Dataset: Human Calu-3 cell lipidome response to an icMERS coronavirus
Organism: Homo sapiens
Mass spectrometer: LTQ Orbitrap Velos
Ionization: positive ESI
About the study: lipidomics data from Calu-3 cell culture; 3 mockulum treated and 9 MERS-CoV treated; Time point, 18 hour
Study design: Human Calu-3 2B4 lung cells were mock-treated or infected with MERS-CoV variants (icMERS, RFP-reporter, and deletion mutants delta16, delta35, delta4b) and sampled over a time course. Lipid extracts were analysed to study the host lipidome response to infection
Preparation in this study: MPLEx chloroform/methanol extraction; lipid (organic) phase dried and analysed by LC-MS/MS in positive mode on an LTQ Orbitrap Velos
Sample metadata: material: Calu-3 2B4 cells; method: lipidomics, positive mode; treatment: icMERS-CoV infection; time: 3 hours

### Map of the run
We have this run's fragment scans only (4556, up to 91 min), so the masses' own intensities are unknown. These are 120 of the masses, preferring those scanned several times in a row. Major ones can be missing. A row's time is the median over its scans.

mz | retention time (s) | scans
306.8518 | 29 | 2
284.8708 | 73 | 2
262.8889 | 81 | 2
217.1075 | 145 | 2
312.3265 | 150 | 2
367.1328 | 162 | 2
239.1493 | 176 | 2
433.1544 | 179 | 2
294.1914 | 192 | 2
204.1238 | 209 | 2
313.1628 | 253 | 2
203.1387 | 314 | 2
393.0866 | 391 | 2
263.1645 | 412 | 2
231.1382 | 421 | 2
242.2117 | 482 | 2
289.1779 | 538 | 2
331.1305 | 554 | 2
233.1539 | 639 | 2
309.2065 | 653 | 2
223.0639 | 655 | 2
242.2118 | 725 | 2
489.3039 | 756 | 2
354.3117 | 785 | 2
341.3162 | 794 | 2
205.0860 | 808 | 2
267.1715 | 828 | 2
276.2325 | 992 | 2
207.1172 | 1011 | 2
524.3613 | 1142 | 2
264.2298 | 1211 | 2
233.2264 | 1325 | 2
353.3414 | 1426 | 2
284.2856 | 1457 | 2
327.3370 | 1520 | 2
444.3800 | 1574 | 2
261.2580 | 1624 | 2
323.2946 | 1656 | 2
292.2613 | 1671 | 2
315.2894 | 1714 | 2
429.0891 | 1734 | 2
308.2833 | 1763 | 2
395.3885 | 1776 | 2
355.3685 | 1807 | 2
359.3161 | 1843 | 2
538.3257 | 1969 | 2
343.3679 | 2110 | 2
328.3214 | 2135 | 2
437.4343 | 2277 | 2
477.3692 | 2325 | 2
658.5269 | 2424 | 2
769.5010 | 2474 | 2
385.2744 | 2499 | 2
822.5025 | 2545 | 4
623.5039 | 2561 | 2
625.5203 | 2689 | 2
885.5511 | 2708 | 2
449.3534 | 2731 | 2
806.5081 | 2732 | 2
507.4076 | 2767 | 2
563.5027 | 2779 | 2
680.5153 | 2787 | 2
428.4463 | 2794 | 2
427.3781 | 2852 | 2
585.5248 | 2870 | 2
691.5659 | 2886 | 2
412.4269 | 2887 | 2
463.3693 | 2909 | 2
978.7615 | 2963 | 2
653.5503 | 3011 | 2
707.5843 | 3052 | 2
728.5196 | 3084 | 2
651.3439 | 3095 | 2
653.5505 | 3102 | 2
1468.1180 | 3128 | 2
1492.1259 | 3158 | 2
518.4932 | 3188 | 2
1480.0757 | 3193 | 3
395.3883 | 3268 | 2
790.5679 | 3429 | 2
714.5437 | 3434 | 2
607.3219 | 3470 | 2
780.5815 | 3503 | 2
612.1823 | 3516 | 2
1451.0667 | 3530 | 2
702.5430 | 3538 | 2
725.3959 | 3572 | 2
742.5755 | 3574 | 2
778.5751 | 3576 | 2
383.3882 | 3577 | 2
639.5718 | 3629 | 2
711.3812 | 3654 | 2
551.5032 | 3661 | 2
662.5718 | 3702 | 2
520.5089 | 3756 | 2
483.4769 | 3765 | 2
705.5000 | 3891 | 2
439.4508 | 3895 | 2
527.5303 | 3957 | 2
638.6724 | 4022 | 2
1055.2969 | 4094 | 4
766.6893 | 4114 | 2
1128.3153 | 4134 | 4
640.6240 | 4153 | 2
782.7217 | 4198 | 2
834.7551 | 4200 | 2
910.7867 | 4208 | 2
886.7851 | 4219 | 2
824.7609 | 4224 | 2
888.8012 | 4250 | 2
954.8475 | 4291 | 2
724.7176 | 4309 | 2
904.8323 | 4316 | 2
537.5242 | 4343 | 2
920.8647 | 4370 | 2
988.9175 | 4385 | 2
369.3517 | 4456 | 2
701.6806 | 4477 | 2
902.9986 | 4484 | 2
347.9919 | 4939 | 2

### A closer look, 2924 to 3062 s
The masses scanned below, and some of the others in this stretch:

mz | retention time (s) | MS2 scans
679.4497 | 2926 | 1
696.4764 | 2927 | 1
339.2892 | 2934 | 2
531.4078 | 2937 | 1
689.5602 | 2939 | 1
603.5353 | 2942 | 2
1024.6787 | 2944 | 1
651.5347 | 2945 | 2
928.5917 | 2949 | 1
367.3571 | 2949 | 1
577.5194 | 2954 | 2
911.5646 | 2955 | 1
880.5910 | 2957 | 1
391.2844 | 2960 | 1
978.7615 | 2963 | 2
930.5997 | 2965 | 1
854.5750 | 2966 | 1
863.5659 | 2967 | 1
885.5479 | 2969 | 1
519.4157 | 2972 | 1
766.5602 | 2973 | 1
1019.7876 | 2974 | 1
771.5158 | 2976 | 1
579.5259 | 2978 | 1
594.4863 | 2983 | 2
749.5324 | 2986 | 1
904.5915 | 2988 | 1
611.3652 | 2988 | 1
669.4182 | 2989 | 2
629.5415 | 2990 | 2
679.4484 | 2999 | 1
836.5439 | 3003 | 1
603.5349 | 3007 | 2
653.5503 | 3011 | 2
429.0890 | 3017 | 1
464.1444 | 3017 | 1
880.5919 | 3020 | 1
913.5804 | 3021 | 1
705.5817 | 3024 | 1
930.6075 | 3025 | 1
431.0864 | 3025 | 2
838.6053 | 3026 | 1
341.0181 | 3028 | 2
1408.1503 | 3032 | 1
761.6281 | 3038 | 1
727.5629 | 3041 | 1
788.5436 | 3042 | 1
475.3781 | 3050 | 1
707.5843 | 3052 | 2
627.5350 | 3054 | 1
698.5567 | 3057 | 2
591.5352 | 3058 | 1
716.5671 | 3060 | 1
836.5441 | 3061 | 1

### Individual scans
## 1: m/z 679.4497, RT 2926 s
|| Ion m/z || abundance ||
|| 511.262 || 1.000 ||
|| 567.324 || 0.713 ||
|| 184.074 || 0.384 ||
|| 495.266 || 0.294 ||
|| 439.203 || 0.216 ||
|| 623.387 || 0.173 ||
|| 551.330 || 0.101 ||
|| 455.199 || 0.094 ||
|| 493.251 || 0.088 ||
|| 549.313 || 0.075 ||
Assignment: Formula candidates: C42H64O5P+, score 0.30. Neutral losses: C4H8 to 623.387.

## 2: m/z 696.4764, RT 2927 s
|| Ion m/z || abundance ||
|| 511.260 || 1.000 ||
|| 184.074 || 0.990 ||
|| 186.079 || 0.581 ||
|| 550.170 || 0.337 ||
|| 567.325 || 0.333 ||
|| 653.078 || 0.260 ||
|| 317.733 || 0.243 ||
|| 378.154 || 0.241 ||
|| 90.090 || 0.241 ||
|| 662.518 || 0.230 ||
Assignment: Tentative composition C42H67NO5P+. A better scan would help confirm this.

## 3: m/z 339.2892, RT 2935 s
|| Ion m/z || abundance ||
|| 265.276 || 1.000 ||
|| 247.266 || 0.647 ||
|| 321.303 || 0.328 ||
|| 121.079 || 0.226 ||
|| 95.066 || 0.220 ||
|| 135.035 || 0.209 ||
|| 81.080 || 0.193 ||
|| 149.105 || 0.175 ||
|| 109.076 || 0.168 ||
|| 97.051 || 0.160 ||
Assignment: Tentative composition C21H39O3+. A better scan would help confirm this. Much of the strong signal is not assigned to this ion.

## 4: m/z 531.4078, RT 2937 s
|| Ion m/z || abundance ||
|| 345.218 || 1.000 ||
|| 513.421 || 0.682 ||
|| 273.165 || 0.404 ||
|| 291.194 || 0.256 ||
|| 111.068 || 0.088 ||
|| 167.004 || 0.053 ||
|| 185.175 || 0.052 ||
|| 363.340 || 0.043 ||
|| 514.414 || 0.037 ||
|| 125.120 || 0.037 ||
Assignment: Tentative composition C30H59O5S+. A better scan would help confirm this. Much of the strong signal is not assigned to this ion.

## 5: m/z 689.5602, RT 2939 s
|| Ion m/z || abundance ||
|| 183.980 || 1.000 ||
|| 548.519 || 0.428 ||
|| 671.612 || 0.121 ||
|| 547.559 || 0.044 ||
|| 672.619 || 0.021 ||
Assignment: Tentative composition C38H78N2O6P+.

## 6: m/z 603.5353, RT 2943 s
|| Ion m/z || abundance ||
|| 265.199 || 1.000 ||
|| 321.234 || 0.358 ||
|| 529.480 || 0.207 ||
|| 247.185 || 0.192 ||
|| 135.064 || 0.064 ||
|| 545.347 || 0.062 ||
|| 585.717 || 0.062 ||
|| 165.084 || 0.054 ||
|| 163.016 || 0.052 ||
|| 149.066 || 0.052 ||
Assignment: Tentative composition C39H71O4+.

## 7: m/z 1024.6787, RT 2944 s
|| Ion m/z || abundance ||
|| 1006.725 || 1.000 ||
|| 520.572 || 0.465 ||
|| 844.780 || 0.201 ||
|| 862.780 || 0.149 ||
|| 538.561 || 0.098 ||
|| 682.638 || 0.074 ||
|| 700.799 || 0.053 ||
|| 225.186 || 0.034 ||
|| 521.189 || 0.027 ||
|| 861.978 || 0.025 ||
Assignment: Tentative composition C52H98NO18+. A better scan would help confirm this. Much of the strong signal is not assigned to this ion.

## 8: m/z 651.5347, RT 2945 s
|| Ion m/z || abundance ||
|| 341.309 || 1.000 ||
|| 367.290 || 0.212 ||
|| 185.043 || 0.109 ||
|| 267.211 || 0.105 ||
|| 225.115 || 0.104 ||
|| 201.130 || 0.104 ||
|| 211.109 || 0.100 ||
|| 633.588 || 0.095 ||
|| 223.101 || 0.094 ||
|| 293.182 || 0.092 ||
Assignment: Composition C43H71O4+; not identified further. A better scan would help confirm this. Much of the strong signal is not assigned to this ion.

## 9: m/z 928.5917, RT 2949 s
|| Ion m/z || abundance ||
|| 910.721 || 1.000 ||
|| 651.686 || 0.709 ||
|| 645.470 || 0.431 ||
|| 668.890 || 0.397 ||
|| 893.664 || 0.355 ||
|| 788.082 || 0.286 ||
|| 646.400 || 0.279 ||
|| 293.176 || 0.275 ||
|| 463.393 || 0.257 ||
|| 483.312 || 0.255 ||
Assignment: Assigned ions: 645.470 C32H70O10P+, 293.176 C17H25O4+. Tentative composition C49H87NO13P+.

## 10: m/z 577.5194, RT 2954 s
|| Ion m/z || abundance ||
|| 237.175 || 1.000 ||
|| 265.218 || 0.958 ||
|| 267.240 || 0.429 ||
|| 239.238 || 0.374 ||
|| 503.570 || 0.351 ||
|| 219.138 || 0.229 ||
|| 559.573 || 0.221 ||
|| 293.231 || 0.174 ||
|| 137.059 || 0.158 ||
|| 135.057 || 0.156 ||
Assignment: Peaks explained: 239.238 C16H31O+, 219.138 C14H19O2+. Tentative composition C37H69O4+.

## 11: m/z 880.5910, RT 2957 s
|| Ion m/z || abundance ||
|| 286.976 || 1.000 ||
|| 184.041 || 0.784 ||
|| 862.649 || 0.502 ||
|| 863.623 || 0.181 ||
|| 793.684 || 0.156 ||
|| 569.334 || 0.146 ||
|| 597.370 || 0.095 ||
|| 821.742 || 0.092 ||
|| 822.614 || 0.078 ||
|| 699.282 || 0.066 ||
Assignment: Tentative composition C45H87NO13P+. Another ion of the same compound would help confirm this.

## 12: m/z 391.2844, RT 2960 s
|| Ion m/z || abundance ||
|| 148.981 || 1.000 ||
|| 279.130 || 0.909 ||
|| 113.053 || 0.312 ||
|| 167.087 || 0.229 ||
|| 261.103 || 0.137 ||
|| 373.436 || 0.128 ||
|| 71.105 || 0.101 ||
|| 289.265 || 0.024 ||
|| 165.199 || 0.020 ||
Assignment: Tentative composition C24H39O4+. A better scan would help confirm this. Much of the strong signal is not assigned to this ion.

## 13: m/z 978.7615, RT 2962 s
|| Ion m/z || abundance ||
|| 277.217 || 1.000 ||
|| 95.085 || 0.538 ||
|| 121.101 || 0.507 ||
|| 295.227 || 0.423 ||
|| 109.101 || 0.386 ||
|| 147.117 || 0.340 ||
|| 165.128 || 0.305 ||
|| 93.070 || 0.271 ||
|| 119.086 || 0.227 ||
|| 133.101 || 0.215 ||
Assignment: Peaks explained: 295.227 C18H31O3+, 277.217 C18H29O2+, 121.101 C9H13+, 95.085 C7H11+. C57H104NO11+; most likely C57H100O11 as [M+NH4]+. No structure assigned. Class: Glycerolipids.

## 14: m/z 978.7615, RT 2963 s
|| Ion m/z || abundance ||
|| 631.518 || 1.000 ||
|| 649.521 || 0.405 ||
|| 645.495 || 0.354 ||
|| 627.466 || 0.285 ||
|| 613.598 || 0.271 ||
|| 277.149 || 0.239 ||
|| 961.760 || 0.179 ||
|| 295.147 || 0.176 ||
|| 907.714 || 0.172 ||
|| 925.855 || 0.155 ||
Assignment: Tentative composition C57H104NO11+. A better scan would help confirm this.

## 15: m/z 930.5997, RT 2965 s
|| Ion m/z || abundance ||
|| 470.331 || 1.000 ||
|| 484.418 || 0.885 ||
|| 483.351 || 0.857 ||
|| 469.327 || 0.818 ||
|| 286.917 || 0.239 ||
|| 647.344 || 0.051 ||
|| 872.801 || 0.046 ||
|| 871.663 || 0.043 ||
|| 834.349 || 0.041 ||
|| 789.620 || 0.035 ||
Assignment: Tentative composition C49H87NO13P+. What was isolated is the M+2 isotope of that ion.

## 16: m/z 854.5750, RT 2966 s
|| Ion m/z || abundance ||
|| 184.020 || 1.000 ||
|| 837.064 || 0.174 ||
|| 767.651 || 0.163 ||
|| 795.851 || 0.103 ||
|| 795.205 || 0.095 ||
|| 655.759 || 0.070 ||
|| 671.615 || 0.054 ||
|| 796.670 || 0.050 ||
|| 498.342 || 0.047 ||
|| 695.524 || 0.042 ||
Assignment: Tentative composition C43H85NO13P+. A better scan would help confirm this.

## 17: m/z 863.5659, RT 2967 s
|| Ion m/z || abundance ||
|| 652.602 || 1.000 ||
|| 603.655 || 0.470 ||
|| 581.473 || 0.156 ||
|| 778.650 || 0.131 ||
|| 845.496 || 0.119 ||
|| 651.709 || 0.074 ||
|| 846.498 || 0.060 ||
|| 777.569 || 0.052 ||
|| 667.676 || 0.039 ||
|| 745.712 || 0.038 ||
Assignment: Tentative composition C45H84O13P+. A better scan would help confirm this.

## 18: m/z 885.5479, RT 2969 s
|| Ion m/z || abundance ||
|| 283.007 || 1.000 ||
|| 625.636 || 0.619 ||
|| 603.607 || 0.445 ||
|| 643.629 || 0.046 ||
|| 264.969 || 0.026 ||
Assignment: C45H83NaO13P+; most likely C45H83O13P as [M+Na]+. No structure assigned. A better scan would help confirm this.

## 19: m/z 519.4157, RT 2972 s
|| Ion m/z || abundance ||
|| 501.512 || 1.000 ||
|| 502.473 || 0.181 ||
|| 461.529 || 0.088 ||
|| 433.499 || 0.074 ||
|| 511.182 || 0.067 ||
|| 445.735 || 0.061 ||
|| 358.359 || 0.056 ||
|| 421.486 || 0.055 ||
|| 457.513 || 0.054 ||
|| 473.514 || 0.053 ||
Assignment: Tentative composition C31H55N2O4+. A better scan would help confirm this.

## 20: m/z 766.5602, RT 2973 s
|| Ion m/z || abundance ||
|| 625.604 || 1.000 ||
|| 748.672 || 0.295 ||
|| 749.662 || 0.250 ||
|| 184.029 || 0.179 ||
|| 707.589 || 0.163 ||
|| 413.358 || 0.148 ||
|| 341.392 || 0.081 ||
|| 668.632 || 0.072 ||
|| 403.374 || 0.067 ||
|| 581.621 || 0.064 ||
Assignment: Tentative composition C40H81NO10P+.

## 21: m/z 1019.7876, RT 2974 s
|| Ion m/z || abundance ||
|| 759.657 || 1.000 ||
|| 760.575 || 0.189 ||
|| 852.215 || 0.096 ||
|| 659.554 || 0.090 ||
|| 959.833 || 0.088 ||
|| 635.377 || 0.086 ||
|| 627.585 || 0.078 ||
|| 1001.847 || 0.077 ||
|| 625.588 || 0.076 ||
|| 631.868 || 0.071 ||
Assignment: Tentative composition C59H107N2O11+. Another ion of the same compound would help confirm this.

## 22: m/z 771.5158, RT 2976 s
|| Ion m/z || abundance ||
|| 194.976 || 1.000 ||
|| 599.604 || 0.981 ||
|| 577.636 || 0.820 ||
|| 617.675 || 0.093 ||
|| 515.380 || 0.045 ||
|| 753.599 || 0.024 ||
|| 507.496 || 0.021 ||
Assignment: Tentative composition C42H76O10P+. A better scan would help confirm this. Much of the strong signal is not assigned to this ion.

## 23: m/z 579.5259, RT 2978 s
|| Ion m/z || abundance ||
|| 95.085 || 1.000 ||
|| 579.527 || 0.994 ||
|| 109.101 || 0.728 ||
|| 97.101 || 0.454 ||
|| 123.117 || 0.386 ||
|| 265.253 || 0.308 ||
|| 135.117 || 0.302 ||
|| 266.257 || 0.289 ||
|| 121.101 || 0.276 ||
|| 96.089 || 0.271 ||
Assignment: Formula candidates: C39H67N2O+, score 0.09. Small ions: 135.117 C10H15+, 123.117 C9H15+, 109.101 C8H13+, 97.101 C7H13+, 95.085 C7H11+.

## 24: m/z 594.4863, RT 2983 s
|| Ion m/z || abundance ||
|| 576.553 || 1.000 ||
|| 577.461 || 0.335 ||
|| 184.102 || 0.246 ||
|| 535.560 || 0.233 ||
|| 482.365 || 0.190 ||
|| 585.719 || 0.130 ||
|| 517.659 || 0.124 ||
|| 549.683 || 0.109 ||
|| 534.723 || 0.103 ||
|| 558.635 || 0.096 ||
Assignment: Composition C32H69NO6P+; not identified further. A better scan would help confirm this. Much of the strong signal is not assigned to this ion.

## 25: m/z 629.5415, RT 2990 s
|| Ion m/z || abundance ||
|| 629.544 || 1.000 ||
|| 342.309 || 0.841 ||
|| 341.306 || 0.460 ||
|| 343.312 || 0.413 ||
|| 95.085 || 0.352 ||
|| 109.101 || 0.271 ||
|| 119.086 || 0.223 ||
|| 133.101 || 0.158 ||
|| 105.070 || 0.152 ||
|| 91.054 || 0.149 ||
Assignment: Tentative composition C41H71O4+. Class: Glycerolipids. What was isolated is the M+2 isotope of that ion.

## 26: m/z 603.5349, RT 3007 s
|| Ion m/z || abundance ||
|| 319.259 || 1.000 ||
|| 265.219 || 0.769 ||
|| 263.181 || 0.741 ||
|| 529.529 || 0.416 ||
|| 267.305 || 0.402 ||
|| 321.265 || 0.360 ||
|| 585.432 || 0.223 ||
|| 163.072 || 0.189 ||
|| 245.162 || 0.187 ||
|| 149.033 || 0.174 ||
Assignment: Tentative composition C39H71O4+.

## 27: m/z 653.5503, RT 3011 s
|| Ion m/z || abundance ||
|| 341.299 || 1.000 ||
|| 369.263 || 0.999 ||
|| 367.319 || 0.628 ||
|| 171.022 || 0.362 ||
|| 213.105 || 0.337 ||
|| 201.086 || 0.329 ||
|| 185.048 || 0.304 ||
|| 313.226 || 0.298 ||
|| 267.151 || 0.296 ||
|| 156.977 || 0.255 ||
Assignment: Composition C43H73O4+; not identified further. A better scan would help confirm this. Much of the strong signal is not assigned to this ion.

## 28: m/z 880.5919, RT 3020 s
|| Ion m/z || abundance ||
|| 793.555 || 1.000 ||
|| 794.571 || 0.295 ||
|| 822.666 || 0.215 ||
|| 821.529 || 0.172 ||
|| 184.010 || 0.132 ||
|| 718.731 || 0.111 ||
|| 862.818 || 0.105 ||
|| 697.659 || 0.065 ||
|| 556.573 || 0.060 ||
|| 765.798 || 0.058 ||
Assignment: Tentative composition C45H87NO13P+.

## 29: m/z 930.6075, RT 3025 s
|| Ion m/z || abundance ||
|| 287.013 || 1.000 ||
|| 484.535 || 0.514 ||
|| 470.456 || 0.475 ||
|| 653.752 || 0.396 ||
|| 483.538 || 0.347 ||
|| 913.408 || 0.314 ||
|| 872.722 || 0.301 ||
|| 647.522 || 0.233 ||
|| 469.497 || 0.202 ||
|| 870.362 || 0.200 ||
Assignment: Tentative composition C49H89NO13P+. A better scan would help confirm this. Much of the strong signal is not assigned to this ion.

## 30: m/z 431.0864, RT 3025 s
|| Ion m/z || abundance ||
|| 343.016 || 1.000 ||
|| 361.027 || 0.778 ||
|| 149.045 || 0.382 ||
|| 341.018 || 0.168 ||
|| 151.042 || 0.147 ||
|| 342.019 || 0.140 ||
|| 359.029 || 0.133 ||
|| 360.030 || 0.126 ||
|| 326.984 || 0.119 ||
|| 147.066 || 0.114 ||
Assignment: Likely metal adduct ion.

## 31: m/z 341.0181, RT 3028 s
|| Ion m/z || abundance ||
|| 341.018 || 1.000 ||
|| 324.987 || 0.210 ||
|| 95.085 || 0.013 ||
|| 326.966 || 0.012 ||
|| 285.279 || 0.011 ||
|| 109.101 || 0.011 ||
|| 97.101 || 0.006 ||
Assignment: Formula candidates: C14H14ClN2O2S2+, score 0.43; C10H15O9P2+, score 0.11. Small ions: 109.101 C8H13+, 95.085 C7H11+.

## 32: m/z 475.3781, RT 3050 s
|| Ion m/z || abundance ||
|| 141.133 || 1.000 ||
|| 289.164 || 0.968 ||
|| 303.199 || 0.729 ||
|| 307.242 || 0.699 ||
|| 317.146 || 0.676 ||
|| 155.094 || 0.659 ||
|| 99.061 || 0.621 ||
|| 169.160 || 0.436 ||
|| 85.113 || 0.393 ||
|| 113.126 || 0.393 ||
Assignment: Composition C30H51O4+; not identified further. A better scan would help confirm this. Much of the strong signal is not assigned to this ion.

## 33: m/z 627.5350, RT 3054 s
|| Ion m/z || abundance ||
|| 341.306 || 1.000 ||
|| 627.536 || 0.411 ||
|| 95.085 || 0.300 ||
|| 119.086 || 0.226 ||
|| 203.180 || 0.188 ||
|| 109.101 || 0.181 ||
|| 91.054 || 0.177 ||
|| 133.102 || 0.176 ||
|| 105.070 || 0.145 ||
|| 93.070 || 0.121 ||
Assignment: Assigned ions: 341.306 C21H41O3+, 203.180 C15H23+, 119.086 C9H11+, 95.085 C7H11+. Tentative composition C41H71O4+.

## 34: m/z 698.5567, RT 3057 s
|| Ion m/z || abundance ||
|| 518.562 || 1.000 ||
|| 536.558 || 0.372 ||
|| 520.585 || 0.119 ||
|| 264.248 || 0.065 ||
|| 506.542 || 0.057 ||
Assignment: Likely inorganic or metal-containing ion. A better scan would help confirm this.

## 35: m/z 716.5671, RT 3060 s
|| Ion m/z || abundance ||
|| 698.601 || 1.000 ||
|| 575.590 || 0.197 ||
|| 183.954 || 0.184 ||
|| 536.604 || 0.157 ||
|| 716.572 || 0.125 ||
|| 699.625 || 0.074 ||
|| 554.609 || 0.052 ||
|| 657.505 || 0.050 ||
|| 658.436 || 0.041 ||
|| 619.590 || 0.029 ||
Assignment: Tentative composition C40H78NO9+. A better scan would help confirm this. Much of the strong signal is not assigned to this ion.

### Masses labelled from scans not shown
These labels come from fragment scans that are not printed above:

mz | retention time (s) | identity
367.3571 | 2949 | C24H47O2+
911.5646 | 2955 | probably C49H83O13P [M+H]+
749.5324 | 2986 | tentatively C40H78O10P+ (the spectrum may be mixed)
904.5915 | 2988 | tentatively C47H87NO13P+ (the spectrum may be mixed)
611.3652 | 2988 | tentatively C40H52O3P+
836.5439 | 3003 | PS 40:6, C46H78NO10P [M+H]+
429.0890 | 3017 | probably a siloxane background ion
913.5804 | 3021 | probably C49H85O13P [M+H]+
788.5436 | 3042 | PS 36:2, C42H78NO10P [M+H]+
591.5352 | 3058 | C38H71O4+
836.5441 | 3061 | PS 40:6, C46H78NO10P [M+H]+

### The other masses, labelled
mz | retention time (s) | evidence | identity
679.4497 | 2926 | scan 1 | unlabelled
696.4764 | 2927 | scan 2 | tentatively C42H67NO5P+
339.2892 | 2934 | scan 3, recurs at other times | tentatively C21H39O3+ (the spectrum may be mixed) (perhaps background, or a peak's tail)
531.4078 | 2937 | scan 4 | tentatively C30H59O5S+ (the spectrum may be mixed)
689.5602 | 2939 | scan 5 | tentatively C38H78N2O6P+
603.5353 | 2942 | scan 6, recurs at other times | tentatively C39H71O4+ (perhaps background, or a peak's tail)
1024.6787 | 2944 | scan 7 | tentatively C52H98NO18+ (the spectrum may be mixed)
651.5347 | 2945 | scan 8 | probably C43H71O4+ (the spectrum may be mixed)
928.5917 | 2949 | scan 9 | tentatively C49H87NO13P+
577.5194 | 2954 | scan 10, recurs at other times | tentatively C37H69O4+ (perhaps background, or a peak's tail)
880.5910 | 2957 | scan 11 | tentatively C45H87NO13P+
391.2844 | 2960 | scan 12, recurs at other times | tentatively C24H39O4+ (the spectrum may be mixed) (perhaps background, or a peak's tail)
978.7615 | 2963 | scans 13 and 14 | probably C57H100O11 [M+NH4]+
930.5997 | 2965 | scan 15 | perhaps an isotope peak of C49H87NO13P+
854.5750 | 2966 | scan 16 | tentatively C43H85NO13P+
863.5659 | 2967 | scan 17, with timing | probably [M+H]+ of the molecule that gives 885.5479 (C45H83O13P)
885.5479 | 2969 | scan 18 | probably C45H83O13P [M+Na]+
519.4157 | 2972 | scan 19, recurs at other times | tentatively C31H55N2O4+ (perhaps background, or a peak's tail)
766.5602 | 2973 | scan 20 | tentatively C40H81NO10P+
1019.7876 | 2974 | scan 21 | tentatively C59H107N2O11+
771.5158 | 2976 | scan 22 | tentatively C42H76O10P+ (the spectrum may be mixed)
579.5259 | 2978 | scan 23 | unlabelled
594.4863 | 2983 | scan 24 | probably C32H69NO6P+ (the spectrum may be mixed)
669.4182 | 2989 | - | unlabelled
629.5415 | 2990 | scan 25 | perhaps an isotope peak of C41H71O4+
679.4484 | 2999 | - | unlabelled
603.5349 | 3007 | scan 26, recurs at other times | tentatively C39H71O4+ (perhaps background, or a peak's tail)
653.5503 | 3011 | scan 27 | probably C43H73O4+ (the spectrum may be mixed)
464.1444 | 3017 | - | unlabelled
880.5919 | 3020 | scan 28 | tentatively C45H87NO13P+
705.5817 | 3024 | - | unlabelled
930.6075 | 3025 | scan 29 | tentatively C49H89NO13P+ (the spectrum may be mixed)
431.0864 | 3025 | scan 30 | probably a metal adduct ion
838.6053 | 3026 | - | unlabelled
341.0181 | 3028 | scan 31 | unlabelled
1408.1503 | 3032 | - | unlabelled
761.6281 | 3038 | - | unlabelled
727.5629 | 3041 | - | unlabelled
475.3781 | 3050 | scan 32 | probably C30H51O4+ (the spectrum may be mixed)
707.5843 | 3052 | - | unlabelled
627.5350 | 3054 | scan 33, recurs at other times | tentatively C41H71O4+ (perhaps background, or a peak's tail)
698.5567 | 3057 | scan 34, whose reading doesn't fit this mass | unlabelled
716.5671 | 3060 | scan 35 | tentatively C40H78NO9+ (the spectrum may be mixed)

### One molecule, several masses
- At 2969 s, 2 masses probably come from one molecule, C45H83O13P: 885.5479 [M+Na]+ and 863.5659 [M+H]+.